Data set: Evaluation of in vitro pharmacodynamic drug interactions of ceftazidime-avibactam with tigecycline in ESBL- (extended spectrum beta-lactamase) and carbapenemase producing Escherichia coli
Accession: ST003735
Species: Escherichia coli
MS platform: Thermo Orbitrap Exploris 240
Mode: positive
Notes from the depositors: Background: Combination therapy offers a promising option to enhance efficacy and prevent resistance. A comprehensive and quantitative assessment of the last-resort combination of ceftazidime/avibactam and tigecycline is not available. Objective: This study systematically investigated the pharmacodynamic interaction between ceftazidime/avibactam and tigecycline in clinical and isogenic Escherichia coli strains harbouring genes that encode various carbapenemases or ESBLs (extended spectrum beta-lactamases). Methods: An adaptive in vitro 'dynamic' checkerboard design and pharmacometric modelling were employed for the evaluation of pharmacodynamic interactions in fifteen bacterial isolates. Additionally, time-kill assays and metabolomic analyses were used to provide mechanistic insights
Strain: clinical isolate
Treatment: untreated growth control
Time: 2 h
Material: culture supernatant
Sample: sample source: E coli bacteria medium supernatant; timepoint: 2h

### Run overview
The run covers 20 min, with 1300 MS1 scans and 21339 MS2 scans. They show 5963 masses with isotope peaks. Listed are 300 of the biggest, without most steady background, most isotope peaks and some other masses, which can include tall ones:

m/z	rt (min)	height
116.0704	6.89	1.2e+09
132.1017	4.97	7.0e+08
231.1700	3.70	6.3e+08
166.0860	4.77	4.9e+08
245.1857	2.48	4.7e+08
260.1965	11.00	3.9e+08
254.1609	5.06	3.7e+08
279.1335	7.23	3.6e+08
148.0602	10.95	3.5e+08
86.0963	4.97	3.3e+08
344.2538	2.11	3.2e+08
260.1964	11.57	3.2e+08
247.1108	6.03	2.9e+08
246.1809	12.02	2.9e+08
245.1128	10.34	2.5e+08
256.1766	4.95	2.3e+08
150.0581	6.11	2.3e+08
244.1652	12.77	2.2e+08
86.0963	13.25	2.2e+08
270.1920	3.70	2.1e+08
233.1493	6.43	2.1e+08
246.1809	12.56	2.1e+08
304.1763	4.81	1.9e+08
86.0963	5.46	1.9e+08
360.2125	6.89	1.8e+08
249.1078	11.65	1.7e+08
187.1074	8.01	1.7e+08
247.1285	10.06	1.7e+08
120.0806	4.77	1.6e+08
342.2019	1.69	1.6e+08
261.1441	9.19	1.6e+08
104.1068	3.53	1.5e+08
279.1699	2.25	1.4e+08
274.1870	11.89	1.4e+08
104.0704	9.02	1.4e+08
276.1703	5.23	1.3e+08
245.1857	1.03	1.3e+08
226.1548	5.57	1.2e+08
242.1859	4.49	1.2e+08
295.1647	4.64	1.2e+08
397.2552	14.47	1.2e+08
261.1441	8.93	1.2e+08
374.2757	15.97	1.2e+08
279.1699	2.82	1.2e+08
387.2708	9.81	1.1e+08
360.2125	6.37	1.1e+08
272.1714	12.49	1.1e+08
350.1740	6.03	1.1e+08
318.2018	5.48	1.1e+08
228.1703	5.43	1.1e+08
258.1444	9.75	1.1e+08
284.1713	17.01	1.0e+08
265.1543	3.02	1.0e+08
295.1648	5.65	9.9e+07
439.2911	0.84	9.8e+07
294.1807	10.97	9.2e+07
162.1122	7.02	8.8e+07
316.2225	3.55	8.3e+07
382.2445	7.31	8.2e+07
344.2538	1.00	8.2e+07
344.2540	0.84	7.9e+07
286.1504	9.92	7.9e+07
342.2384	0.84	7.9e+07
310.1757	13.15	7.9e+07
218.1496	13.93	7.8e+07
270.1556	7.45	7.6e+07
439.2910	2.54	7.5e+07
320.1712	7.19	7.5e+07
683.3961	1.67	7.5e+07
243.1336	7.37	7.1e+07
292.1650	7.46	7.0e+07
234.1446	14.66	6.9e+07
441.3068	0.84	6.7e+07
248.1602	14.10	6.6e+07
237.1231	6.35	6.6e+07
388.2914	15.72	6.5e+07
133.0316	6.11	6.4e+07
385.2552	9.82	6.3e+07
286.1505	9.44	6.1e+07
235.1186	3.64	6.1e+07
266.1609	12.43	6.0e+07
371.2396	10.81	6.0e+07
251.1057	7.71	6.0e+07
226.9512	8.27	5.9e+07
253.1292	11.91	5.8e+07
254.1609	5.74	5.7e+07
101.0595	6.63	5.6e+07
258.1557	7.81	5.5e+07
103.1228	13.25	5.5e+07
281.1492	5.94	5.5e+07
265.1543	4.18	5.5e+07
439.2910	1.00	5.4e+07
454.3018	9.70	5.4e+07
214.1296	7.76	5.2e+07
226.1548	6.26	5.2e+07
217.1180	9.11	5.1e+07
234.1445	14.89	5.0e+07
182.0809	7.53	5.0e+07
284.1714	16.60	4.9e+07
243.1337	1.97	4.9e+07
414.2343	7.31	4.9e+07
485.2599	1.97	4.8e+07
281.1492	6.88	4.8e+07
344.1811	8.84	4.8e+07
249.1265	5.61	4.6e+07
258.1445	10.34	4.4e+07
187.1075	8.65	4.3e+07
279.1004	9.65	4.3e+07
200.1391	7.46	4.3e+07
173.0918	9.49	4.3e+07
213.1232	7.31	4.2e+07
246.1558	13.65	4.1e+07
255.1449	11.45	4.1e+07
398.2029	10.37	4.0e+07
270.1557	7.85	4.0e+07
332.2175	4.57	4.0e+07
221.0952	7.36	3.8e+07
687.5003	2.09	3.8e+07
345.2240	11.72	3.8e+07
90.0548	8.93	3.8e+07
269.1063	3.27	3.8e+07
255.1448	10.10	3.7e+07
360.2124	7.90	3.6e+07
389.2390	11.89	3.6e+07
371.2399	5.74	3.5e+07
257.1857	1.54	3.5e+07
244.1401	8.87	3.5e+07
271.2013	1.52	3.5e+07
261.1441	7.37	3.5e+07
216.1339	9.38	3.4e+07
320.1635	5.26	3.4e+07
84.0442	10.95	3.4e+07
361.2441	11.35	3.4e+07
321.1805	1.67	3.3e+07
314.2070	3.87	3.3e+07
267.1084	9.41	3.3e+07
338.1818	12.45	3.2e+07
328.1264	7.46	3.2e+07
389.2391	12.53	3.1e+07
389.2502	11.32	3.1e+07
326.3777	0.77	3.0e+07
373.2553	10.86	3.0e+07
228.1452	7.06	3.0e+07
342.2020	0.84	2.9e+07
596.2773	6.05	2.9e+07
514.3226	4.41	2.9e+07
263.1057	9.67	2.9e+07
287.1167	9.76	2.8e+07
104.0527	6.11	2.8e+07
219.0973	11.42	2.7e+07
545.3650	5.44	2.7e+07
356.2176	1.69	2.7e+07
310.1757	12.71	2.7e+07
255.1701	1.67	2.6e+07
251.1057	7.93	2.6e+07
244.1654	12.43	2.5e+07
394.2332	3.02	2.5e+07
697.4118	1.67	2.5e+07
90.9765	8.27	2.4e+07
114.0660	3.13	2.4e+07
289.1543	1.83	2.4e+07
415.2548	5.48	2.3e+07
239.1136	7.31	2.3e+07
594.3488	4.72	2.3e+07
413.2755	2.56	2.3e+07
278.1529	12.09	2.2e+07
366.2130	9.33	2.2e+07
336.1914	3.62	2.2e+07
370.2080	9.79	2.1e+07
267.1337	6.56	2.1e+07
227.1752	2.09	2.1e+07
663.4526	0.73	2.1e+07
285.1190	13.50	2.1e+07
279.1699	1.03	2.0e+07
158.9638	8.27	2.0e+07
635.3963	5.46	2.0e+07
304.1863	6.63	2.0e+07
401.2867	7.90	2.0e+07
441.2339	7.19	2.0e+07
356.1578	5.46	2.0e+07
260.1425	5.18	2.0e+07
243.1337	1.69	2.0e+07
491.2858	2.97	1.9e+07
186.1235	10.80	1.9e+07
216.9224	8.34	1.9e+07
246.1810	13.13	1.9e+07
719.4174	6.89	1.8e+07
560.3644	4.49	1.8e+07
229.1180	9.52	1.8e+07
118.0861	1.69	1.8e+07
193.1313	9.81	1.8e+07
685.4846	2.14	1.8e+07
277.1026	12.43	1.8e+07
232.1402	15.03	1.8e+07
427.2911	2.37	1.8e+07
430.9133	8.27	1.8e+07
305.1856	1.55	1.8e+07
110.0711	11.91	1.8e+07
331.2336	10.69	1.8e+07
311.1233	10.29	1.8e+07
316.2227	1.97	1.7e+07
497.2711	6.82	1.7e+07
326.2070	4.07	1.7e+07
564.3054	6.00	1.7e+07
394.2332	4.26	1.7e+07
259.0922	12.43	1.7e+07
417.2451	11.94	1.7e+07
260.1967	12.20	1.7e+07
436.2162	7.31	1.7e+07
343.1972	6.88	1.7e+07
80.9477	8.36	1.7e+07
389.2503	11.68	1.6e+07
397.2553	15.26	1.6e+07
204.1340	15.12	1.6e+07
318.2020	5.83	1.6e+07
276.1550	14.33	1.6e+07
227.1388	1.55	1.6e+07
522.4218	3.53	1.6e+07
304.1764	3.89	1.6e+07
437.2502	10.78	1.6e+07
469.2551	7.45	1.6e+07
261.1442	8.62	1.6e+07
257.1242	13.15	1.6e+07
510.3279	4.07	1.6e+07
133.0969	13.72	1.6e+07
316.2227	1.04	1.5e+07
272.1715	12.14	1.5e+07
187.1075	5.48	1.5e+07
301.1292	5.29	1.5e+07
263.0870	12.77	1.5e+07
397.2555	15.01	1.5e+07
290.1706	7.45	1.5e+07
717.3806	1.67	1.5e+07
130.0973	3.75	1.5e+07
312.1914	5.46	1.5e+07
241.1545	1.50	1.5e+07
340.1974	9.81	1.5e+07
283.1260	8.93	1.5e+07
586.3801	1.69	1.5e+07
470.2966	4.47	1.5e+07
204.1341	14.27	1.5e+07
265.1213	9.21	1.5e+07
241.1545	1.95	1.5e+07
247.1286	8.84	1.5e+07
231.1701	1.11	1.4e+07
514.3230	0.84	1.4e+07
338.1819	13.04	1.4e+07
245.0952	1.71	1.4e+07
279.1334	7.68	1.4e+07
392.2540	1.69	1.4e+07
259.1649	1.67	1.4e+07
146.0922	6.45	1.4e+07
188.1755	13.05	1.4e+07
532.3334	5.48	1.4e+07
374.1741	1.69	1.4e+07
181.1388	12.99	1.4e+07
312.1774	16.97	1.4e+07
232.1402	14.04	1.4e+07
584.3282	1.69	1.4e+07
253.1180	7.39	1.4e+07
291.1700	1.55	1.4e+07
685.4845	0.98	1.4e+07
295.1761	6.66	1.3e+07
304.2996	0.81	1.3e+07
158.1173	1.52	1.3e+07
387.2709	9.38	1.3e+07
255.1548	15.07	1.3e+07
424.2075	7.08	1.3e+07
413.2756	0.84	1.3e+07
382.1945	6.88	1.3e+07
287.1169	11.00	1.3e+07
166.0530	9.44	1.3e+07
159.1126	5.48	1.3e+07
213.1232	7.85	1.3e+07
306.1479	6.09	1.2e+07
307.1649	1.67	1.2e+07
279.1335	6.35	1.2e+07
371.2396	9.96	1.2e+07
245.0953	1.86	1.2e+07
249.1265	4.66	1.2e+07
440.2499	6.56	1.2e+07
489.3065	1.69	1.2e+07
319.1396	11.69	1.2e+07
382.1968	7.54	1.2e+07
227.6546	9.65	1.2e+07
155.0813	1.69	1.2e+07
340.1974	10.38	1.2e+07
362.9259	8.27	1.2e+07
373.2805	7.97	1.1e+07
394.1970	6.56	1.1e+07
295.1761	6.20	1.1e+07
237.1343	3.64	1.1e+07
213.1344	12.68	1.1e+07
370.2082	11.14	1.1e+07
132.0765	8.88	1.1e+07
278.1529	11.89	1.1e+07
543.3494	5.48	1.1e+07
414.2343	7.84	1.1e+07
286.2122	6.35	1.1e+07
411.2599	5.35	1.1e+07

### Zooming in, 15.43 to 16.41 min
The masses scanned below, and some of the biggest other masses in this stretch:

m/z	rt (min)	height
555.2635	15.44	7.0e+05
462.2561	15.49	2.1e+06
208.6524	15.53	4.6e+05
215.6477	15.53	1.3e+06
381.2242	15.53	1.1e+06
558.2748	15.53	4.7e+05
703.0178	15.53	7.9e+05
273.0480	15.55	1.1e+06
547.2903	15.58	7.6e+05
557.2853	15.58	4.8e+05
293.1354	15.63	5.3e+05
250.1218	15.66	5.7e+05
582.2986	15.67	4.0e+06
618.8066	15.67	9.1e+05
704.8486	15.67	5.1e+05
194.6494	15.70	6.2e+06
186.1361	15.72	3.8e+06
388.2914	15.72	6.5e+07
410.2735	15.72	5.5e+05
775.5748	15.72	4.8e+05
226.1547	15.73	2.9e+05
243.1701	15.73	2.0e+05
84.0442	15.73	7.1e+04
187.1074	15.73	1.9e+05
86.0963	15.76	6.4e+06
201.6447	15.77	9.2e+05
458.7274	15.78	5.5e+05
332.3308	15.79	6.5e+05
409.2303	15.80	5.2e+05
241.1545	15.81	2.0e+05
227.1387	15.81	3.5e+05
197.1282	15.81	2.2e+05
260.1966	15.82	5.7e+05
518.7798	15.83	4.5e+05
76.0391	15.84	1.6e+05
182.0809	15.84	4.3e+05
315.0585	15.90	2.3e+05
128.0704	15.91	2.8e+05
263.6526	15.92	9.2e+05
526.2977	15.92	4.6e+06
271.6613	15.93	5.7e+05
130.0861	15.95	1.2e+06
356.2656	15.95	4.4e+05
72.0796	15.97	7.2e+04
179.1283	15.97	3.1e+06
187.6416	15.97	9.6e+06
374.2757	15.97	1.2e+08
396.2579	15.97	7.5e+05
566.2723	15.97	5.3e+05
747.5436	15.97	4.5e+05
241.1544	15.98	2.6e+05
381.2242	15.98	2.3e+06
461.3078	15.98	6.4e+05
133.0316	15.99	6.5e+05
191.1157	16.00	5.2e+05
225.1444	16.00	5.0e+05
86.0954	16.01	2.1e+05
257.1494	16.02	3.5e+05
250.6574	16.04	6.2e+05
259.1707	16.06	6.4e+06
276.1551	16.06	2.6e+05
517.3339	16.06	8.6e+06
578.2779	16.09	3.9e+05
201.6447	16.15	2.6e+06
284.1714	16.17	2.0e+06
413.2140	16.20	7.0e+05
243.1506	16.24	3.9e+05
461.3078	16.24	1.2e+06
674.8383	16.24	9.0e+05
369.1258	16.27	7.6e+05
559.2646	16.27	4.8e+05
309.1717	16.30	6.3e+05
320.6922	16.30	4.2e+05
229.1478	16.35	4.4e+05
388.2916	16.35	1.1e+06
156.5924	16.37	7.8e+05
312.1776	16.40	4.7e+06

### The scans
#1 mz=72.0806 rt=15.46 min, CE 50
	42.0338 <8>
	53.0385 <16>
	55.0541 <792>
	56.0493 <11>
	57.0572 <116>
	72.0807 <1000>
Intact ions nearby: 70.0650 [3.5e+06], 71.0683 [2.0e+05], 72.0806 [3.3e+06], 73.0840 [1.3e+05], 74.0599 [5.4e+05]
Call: The ion is C4H10N+.
Assigned peaks:
- 55.0541: C4H7+ (NH3 lost)
- 72.0807: C4H10N+ precursor

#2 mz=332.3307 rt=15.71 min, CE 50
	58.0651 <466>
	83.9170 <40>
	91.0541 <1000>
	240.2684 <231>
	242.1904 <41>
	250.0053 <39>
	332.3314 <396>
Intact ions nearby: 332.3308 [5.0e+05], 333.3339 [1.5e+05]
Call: The ion is C23H42N+. Likely class: Benzene and substituted derivatives.
Assigned peaks:
- 58.0651: C3H8N+
- 91.0541: C7H7+
- 240.2684: C16H34N+ (C7H8 lost)
- 332.3314: C23H42N+ precursor

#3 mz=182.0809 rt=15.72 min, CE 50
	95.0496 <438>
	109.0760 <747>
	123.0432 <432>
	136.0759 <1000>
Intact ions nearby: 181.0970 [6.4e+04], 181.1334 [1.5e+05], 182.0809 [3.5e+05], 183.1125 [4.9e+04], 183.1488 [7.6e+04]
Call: C9H12NO3+; most likely C9H11NO3 as [M+H]+. No structure assigned.
Assigned peaks:
- 95.0496: C6H7O+ (C3H5NO2 lost)
- 123.0432: C7H7O2+ (C2H5NO lost)
- 136.0759: C8H10NO+ (CH2O2 lost)

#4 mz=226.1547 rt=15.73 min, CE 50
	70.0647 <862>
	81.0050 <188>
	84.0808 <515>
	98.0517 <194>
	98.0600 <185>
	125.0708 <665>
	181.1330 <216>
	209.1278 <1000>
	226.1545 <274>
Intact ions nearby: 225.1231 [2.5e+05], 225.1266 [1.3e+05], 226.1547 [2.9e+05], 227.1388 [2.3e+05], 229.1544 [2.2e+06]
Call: C11H20N3O2+; most likely C11H19N3O2 as [M+H]+. No structure assigned. Likely class: Carboxylic acids and derivatives.
Assigned peaks:
- 70.0647: C4H8N+
- 84.0808: C5H10N+
- 98.0600: C5H8NO+
- 125.0708: C6H9N2O+
- 181.1330: C10H17N2O+ (CH3NO lost)
- 209.1278: C11H17N2O2+ (NH3 lost)
- 226.1545: C11H20N3O2+ precursor

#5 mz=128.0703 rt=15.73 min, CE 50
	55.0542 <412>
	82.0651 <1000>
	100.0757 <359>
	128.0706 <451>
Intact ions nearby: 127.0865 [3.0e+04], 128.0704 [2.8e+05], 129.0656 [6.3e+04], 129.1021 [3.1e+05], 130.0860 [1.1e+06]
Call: The ion is C6H10NO2+.
Candidates, with the chance of each:
- O=C(O)C1=NCCCC1 as [M+H]+, p=0.31
- Isoguvacine, O=C(O)C1=CCNCC1 as [M+H]+, p=0.07
- O=C(O)C1CCC(O)CN1 as [M+H-H2O]+, p=0.04
- 4-Methylene-proline, C=C1CNC(C(=O)O)C1 as [M+H]+, p=0.04
- not listed, p=0.54
Assigned peaks:
- 55.0542: C4H7+ (C2H3NO2 lost)
- 82.0651: C5H8N+ (CH2O2 lost)
- 100.0757: C5H10NO+ (CO lost)
- 128.0706: C6H10NO2+ precursor

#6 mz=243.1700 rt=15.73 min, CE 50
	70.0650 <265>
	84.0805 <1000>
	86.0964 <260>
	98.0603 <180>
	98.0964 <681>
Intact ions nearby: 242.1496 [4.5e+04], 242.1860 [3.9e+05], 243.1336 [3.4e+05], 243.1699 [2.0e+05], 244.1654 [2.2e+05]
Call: The ion is C12H23N2O3+.
Assigned peaks:
- 70.0650: C4H8N+
- 84.0805: C5H10N+
- 86.0964: C5H12N+
- 98.0603: C5H8NO+
- 98.0964: C6H12N+

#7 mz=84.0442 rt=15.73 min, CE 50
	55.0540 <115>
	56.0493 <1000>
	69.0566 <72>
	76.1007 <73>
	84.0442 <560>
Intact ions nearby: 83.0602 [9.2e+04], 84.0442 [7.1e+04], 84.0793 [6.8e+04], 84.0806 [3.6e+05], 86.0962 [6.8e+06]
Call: C4H6NO+; most likely C4H5NO as [M+H]+. No structure assigned. The spectrum may be mixed.
Assigned peaks:
- 56.0493: C3H6N+ (CO lost)
- 84.0442: C4H6NO+ precursor

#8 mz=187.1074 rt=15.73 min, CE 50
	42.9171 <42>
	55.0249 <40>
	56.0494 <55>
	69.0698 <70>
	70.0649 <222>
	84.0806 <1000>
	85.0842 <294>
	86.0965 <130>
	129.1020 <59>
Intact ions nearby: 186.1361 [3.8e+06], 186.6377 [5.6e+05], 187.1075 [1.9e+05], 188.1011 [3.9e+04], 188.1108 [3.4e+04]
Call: The ion is C8H15N2O3+. Likely class: Carboxylic acids and derivatives.
Assigned peaks:
- 56.0494: C3H6N+
- 69.0698: C5H9+
- 70.0649: C4H8N+
- 84.0806: C5H10N+
- 86.0965: C5H12N+
- 129.1020: C6H13N2O+ (C2H2O2 lost)

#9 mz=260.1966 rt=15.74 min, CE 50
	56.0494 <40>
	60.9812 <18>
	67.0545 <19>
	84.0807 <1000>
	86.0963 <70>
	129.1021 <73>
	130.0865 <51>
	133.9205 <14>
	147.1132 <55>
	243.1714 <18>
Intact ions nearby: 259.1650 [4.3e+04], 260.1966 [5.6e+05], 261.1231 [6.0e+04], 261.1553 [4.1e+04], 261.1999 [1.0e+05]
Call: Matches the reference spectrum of H-Lys-Leu-OH. Formula C12H25N3O3, ion [M+H]+, structure CC(C)CC(NC(=O)C(N)CCCCN)C(=O)O. Isomers are not excluded. (Organic acids and derivatives / Carboxylic acids and derivatives).
Assigned peaks:
- 56.0494: C3H6N+
- 67.0545: C5H7+
- 84.0807: C5H10N+
- 86.0963: C5H12N+
- 129.1021: C6H13N2O+
- 130.0865: C6H12NO2+
- 147.1132: C6H15N2O2+

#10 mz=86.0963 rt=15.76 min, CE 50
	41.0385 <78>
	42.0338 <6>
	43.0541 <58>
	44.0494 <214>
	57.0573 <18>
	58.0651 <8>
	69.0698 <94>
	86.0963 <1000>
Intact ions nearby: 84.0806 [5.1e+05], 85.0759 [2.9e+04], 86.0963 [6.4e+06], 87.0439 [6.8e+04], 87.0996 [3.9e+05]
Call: The ion is C5H12N+.
Assigned peaks:
- 41.0385: C3H5+ (C2H7N lost)
- 43.0541: C3H7+ (C2H5N lost)
- 44.0494: C2H6N+ (C3H6 lost)
- 69.0698: C5H9+ (NH3 lost)
- 86.0963: C5H12N+ precursor

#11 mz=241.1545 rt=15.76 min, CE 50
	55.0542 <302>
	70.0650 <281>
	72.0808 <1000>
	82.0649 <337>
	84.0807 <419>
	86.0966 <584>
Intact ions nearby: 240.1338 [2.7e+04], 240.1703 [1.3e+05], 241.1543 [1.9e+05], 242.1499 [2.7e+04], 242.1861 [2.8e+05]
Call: The ion is C12H21N2O3+. Likely class: Carboxylic acids and derivatives.
Assigned peaks:
- 55.0542: C4H7+
- 70.0650: C4H8N+
- 72.0808: C4H10N+
- 82.0649: C5H8N+
- 84.0807: C5H10N+
- 86.0966: C5H12N+

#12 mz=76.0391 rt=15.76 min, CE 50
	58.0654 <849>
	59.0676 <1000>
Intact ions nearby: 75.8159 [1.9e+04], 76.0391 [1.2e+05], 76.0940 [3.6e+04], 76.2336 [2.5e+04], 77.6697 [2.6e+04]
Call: Best ion formula, uncertain: C2H6NO2+. Much of the strong signal is not assigned to this ion.

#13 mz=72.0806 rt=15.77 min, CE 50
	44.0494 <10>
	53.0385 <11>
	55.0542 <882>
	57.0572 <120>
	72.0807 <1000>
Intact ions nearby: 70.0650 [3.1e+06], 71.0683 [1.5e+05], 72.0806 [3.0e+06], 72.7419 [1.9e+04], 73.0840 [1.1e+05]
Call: The ion is C4H10N+.
Assigned peaks:
- 55.0542: C4H7+ (NH3 lost)
- 72.0807: C4H10N+ precursor

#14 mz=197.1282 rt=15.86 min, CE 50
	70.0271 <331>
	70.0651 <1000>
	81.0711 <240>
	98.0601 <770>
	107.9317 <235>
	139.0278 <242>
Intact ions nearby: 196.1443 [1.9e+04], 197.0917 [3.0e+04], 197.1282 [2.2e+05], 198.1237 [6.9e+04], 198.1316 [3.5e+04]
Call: The ion is C10H17N2O2+.
Assigned peaks:
- 70.0651: C4H8N+
- 98.0601: C5H8NO+ (C5H9NO lost)

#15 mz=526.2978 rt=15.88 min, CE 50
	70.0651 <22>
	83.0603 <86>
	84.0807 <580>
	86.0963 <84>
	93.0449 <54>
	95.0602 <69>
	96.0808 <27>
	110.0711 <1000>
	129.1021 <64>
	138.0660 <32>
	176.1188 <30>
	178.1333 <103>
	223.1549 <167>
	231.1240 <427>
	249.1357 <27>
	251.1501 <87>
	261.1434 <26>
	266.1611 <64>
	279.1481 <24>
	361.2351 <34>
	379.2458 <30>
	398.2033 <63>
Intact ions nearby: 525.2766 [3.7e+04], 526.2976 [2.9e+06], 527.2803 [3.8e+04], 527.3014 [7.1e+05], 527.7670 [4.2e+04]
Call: C23H40N7O7+; most likely C23H39N7O7 as [M+H]+. No structure assigned.
Candidates for C23H39N7O7 [M+H]+, with the chance of each:
- CCC(C)C(NC(=O)C(Cc1cnc[nH]1)NC(=O)C(N)CCCCN)C(=O)NC(CCC(=O)O)C(=O)O (in silico), p=0.09
- CC(C)CC(NC(=O)C(Cc1cnc[nH]1)NC(=O)C(N)CCCCN)C(=O)NC(CCC(=O)O)C(=O)O (in silico), p=0.08
- not listed, p=0.83
Assigned peaks:
- 83.0603: C4H7N2+
- 84.0807: C5H10N+
- 86.0963: C5H12N+
- 93.0449: C5H5N2+
- 95.0602: C5H7N2+
- 110.0711: C5H8N3+
- 129.1021: C6H13N2O+
- 178.1333: C10H16N3+
- 223.1549: C11H19N4O+
- 231.1240: C12H15N4O+
- 251.1501: C12H19N4O2+
- 266.1611: C12H20N5O2+
- 398.2033: C17H28N5O6+

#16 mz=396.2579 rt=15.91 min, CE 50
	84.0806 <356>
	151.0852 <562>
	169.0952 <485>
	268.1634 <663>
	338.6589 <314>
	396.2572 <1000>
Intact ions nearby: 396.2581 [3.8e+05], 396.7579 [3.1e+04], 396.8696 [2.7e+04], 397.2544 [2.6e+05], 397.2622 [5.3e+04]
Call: C17H35N5NaO4+; most likely C17H35N5O4 as [M+Na]+. No structure assigned.
Candidates for C17H35N5O4 [M+Na]+, with the chance of each:
- lysylvalyllysine, CC(C)C(NC(=O)C(N)CCCCN)C(=O)NC(CCCCN)C(=O)O, p=0.25
- not listed, p=0.75
Assigned peaks:
- 84.0806: C5H10N+
- 151.0852: C6H9N5+•
- 169.0952: C6H14N2NaO2+
- 268.1634: C11H23N3NaO3+
- 396.2572: C17H35N5NaO4+ precursor

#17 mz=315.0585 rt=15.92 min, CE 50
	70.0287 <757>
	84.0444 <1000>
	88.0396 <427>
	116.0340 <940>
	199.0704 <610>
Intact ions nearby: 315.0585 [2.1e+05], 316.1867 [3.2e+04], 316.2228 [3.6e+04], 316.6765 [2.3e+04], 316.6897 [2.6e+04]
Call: C8H16N2O9P+; most likely C8H15N2O9P as [M+H]+. No structure assigned. Likely class: Carboxylic acids and derivatives.
Candidates for C8H15N2O9P [M+H]+, with the chance of each:
- NC(CCC(=O)O)C(=O)NC(COP(=O)(O)O)C(=O)O (in silico), p=0.12
- CC(OP(=O)(O)O)C(N)C(=O)NC(CC(=O)O)C(=O)O (in silico), p=0.05
- not listed, p=0.83
Assigned peaks:
- 70.0287: C3H4NO+
- 84.0444: C4H6NO+
- 88.0396: C3H6NO2+
- 116.0340: C4H6NO3+

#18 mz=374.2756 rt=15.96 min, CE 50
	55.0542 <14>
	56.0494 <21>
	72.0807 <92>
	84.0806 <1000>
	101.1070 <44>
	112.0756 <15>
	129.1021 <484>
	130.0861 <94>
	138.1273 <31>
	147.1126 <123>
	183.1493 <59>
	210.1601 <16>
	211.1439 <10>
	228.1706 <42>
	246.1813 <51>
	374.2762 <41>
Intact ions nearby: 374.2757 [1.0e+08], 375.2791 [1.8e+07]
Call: Elutes with scan 16, and the two masses fit one molecule, C17H35N5O4, as [M+Na]+ there and [M+H]+ here. Tentatively lysylvalyllysine, CC(C)C(NC(=O)C(N)CCCCN)C(=O)NC(CCCCN)C(=O)O or a related isomer (C17H35N5O4, [M+H]+). Likely class: Polypeptides.
Assigned peaks:
- 72.0807: C4H10N+
- 84.0806: C5H10N+
- 101.1070: C5H13N2+
- 129.1021: C6H13N2O+
- 130.0861: C6H12NO2+
- 147.1126: C6H15N2O2+
- 183.1493: C10H19N2O+
- 228.1706: C11H22N3O2+
- 246.1813: C11H24N3O3+
- 374.2762: C17H36N5O4+ precursor

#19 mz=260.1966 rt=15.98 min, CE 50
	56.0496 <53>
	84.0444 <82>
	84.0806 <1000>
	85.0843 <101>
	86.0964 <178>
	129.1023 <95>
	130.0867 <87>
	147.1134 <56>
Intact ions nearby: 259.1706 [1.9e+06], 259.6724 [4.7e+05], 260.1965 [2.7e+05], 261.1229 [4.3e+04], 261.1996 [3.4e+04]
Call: Level 2: H-Lys-Leu-OH | C12H25N3O3 | [M+H]+ | C(N)(CCCCN)C(=O)NC(CC(C)C)C(=O)O Ambiguous: Lysyl-Isoleucine (CCC(C)C(NC(=O)C(N)CCCCN)C(=O)O) fits too. Compound class: Organic acids and derivatives / Carboxylic acids and derivatives.
Assigned peaks:
- 56.0496: C3H6N+
- 84.0806: C5H10N+
- 86.0964: C5H12N+
- 129.1023: C6H13N2O+
- 130.0867: C6H12NO2+
- 147.1134: C6H15N2O2+

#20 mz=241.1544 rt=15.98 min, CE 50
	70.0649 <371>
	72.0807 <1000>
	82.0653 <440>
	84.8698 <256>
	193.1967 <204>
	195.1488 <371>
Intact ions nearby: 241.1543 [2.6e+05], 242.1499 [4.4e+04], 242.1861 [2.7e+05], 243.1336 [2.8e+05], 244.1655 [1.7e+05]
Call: The ion is C12H21N2O3+. Likely class: Carboxylic acids and derivatives.
Assigned peaks:
- 70.0649: C4H8N+
- 72.0807: C4H10N+
- 82.0653: C5H8N+
- 195.1488: C11H19N2O+ (CH2O2 lost)

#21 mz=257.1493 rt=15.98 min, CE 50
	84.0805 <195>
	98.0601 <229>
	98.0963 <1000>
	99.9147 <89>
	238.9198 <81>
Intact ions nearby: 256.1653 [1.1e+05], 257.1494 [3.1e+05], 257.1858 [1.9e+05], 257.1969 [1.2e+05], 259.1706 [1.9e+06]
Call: The ion is C12H21N2O4+.
Assigned peaks:
- 84.0805: C5H10N+
- 98.0601: C5H8NO+
- 98.0963: C6H12N+

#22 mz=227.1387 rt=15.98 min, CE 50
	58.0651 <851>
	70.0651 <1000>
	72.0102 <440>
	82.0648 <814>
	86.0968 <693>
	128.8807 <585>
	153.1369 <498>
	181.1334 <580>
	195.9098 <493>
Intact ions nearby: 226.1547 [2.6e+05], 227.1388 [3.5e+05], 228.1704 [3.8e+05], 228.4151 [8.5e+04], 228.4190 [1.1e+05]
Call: C11H19N2O3+; most likely C11H18N2O3 as [M+H]+. No structure assigned. Likely class: Carboxylic acids and derivatives.
Candidates for C11H18N2O3 [M+H]+, with the chance of each:
- cyclo(L-Leu-L-4-Hyp), CC(C)CC1NC(=O)C2CC(O)CN2C1=O, p=0.12
- CC(C)CC1NC(=O)C2C(O)CCN2C1=O, p=0.10
- CCC(C)C1NC(=O)C2C(O)CCN2C1=O, p=0.07
- CCC(C)C1NC(=O)C2CCC(O)N2C1=O, p=0.04
- Staphyloamide A, CCC(C)C1NC(=O)C2(O)CCCN2C1=O, p=0.04
- not listed, p=0.63
Assigned peaks:
- 58.0651: C3H8N+
- 70.0651: C4H8N+
- 82.0648: C5H8N+
- 86.0968: C5H12N+
- 181.1334: C10H17N2O+ (CH2O2 lost)

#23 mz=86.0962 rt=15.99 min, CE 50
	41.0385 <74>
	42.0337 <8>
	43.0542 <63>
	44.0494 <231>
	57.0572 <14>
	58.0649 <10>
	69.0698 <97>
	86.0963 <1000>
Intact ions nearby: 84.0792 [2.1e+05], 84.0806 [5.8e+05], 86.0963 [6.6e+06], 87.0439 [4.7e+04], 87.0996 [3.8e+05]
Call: The ion is C5H12N+.
Assigned peaks:
- 41.0385: C3H5+ (C2H7N lost)
- 43.0542: C3H7+ (C2H5N lost)
- 44.0494: C2H6N+ (C3H6 lost)
- 58.0649: C3H8N+ (C2H4 lost)
- 69.0698: C5H9+ (NH3 lost)
- 86.0963: C5H12N+ precursor

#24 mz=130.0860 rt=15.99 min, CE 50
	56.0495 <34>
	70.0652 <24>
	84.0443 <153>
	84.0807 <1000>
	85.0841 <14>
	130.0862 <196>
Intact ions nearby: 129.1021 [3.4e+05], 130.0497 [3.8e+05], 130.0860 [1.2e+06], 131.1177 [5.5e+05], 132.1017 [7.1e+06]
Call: The ion is C6H12NO2+.
Assigned peaks:
- 84.0443: C4H6NO+ (C2H6O lost)
- 84.0807: C5H10N+ (CH2O2 lost)
- 130.0862: C6H12NO2+ precursor

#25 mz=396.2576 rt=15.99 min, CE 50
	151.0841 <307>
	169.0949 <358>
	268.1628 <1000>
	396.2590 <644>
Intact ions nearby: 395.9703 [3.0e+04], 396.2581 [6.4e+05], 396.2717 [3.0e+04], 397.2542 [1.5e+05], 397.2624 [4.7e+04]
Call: Comes out with scan 18, and together they fit one molecule, C17H35N5O4, as [M+H]+ there and [M+Na]+ here. The ion is then C17H35N5NaO4+.
Candidates for C17H35N5O4 [M+Na]+, with the chance of each:
- lysylvalyllysine, CC(C)C(NC(=O)C(N)CCCCN)C(=O)NC(CCCCN)C(=O)O, p=0.25
- not listed, p=0.75
Assigned peaks:
- 151.0841: C6H12N2NaO+
- 169.0949: C6H14N2NaO2+
- 268.1628: C11H23N3NaO3+
- 396.2590: C17H35N5NaO4+ precursor

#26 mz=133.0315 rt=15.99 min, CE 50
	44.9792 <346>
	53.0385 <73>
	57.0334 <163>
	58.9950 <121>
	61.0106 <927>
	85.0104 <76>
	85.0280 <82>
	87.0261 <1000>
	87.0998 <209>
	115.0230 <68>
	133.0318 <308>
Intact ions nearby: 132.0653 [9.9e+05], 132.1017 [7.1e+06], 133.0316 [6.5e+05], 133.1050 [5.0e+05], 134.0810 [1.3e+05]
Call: The ion is C5H9O2S+.
Assigned peaks:
- 44.9792: CHS+ (C4H8O2 lost)
- 53.0385: C4H5+ (CH4O2S lost)
- 57.0334: C3H5O+ (C2H4OS lost)
- 58.9950: C2H3S+ (C3H6O2 lost)
- 61.0106: C2H5S+ (C3H4O2 lost)
- 85.0104: C4H5S+ (CH4O2 lost)
- 85.0280: C4H5O2+ (CH4S lost)
- 87.0261: C4H7S+ (CH2O2 lost)
- 133.0318: C5H9O2S+ precursor

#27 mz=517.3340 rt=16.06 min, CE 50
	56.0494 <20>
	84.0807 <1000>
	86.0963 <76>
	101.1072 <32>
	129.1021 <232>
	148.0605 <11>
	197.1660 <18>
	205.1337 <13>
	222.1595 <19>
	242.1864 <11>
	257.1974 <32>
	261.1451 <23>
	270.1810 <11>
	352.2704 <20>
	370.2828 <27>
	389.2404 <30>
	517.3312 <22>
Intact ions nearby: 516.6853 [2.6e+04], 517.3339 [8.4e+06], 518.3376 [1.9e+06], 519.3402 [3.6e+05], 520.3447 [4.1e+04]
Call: C23H45N6O7+; most likely C23H44N6O7 as [M+H]+. No structure assigned. Likely class: Polypeptides.
Candidates for C23H44N6O7 [M+H]+, with the chance of each:
- CCC(C)C(NC(=O)C(CCCCN)NC(=O)C(N)CCCCN)C(=O)NC(CCC(=O)O)C(=O)O (in silico), p=0.06
- CC(C)CC(NC(=O)C(CCCCN)NC(=O)C(N)CCCCN)C(=O)NC(CCC(=O)O)C(=O)O (in silico), p=0.04
- not listed, p=0.90
Assigned peaks:
- 84.0807: C5H10N+
- 86.0963: C5H12N+
- 129.1021: C6H13N2O+
- 517.3312: C23H45N6O7+ precursor

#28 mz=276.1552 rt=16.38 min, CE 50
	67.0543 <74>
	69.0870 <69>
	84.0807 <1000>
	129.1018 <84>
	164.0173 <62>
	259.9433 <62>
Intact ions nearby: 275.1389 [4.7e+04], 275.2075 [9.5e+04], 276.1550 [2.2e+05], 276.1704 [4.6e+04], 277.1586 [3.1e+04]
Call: Tentatively lysylglutamic acid, NCCCCC(N)C(=O)NC(CCC(=O)O)C(=O)O or a related isomer (C11H21N3O5, [M+H]+). Likely class: Carboxylic acids and derivatives.
Assigned peaks:
- 67.0543: C5H7+
- 84.0807: C5H10N+
- 129.1018: C6H13N2O+

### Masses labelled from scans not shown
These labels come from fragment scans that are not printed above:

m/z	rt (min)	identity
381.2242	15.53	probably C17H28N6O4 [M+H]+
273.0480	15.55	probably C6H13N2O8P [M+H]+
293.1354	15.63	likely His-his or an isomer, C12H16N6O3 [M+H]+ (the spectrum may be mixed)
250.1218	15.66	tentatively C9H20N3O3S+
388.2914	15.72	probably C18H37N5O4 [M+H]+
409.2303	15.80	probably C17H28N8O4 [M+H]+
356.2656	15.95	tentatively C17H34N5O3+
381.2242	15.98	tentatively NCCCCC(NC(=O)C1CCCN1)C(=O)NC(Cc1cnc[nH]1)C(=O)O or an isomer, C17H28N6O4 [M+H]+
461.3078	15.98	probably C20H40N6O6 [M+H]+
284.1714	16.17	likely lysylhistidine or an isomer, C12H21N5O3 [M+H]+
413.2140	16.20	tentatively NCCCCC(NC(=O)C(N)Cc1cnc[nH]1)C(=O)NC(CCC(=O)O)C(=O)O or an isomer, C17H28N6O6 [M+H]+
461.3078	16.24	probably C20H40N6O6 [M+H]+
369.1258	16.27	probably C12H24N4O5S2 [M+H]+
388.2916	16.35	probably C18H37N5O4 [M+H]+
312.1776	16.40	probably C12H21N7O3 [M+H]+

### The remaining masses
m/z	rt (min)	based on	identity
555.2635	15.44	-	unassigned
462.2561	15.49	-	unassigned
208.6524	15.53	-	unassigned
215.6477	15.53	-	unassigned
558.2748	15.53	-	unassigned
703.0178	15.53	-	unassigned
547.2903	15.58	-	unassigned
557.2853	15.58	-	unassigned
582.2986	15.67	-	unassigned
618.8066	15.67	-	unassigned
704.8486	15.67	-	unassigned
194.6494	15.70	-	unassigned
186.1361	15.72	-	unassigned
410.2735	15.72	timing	probably [M+Na]+ of the molecule that gives 388.2914 (C18H37N5O4)
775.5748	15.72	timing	probably [2M+H]+ of the molecule that gives 388.2914 (C18H37N5O4)
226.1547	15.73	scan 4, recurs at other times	probably C11H19N3O2 [M+H]+ (perhaps background, or a peak's tail)
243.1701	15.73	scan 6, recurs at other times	C12H23N2O3+ (perhaps background, or a peak's tail)
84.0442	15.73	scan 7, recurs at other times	probably C4H5NO [M+H]+ (the spectrum may be mixed) (perhaps background, or a peak's tail)
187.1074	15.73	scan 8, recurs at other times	C8H15N2O3+ (perhaps background, or a peak's tail)
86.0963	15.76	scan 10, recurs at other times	C5H12N+ (perhaps background, or a peak's tail)
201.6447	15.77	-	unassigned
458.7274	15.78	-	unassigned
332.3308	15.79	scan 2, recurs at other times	C23H42N+ (perhaps background, or a peak's tail)
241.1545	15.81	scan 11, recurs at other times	C12H21N2O3+ (perhaps background, or a peak's tail)
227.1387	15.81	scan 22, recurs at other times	probably C11H18N2O3 [M+H]+ (perhaps background, or a peak's tail)
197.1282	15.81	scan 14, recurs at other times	C10H17N2O2+ (perhaps background, or a peak's tail)
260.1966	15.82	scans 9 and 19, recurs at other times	putatively H-Lys-Leu-OH or an isomer, C12H25N3O3 [M+H]+ (perhaps background, or a peak's tail)
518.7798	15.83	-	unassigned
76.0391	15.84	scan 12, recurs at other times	tentatively C2H6NO2+ (the spectrum may be mixed) (perhaps background, or a peak's tail)
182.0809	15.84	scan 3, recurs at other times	probably C9H11NO3 [M+H]+ (perhaps background, or a peak's tail)
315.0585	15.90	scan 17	probably C8H15N2O9P [M+H]+
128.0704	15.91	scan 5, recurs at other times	C6H10NO2+ (perhaps background, or a peak's tail)
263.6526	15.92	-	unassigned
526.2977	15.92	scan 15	probably C23H39N7O7 [M+H]+
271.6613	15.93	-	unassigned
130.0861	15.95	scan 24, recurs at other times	C6H12NO2+ (perhaps background, or a peak's tail)
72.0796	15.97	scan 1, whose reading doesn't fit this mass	unassigned
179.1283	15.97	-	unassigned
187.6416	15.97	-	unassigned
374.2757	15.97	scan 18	tentatively lysylvalyllysine or an isomer, C17H35N5O4 [M+H]+
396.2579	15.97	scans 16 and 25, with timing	probably [M+Na]+ of the molecule that gives 374.2757 (tentatively lysylvalyllysine or an isomer)
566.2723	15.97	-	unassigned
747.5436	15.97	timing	probably [2M+H]+ of the molecule that gives 374.2757 (tentatively lysylvalyllysine or an isomer)
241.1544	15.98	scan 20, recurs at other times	C12H21N2O3+ (perhaps background, or a peak's tail)
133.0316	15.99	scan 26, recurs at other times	C5H9O2S+ (perhaps background, or a peak's tail)
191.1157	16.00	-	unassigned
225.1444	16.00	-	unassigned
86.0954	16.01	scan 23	C5H12N+
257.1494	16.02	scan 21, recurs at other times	C12H21N2O4+ (perhaps background, or a peak's tail)
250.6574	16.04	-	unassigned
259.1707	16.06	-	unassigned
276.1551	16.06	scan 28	tentatively lysylglutamic acid or an isomer, C11H21N3O5 [M+H]+
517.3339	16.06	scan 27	probably C23H44N6O7 [M+H]+
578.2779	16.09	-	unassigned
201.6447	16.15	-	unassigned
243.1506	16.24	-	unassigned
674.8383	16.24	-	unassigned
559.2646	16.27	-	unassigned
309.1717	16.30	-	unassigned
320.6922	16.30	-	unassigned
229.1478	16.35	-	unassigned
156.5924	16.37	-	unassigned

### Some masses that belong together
- At 15.72 min, 3 masses probably come from one molecule, C18H37N5O4: 388.2914 [M+H]+, 410.2735 [M+Na]+ and 775.5748 [2M+H]+.
- At 15.97 min, 3 masses probably come from one molecule, tentatively lysylvalyllysine or an isomer (C17H35N5O4): 374.2757 [M+H]+, 396.2579 [M+Na]+ and 747.5436 [2M+H]+.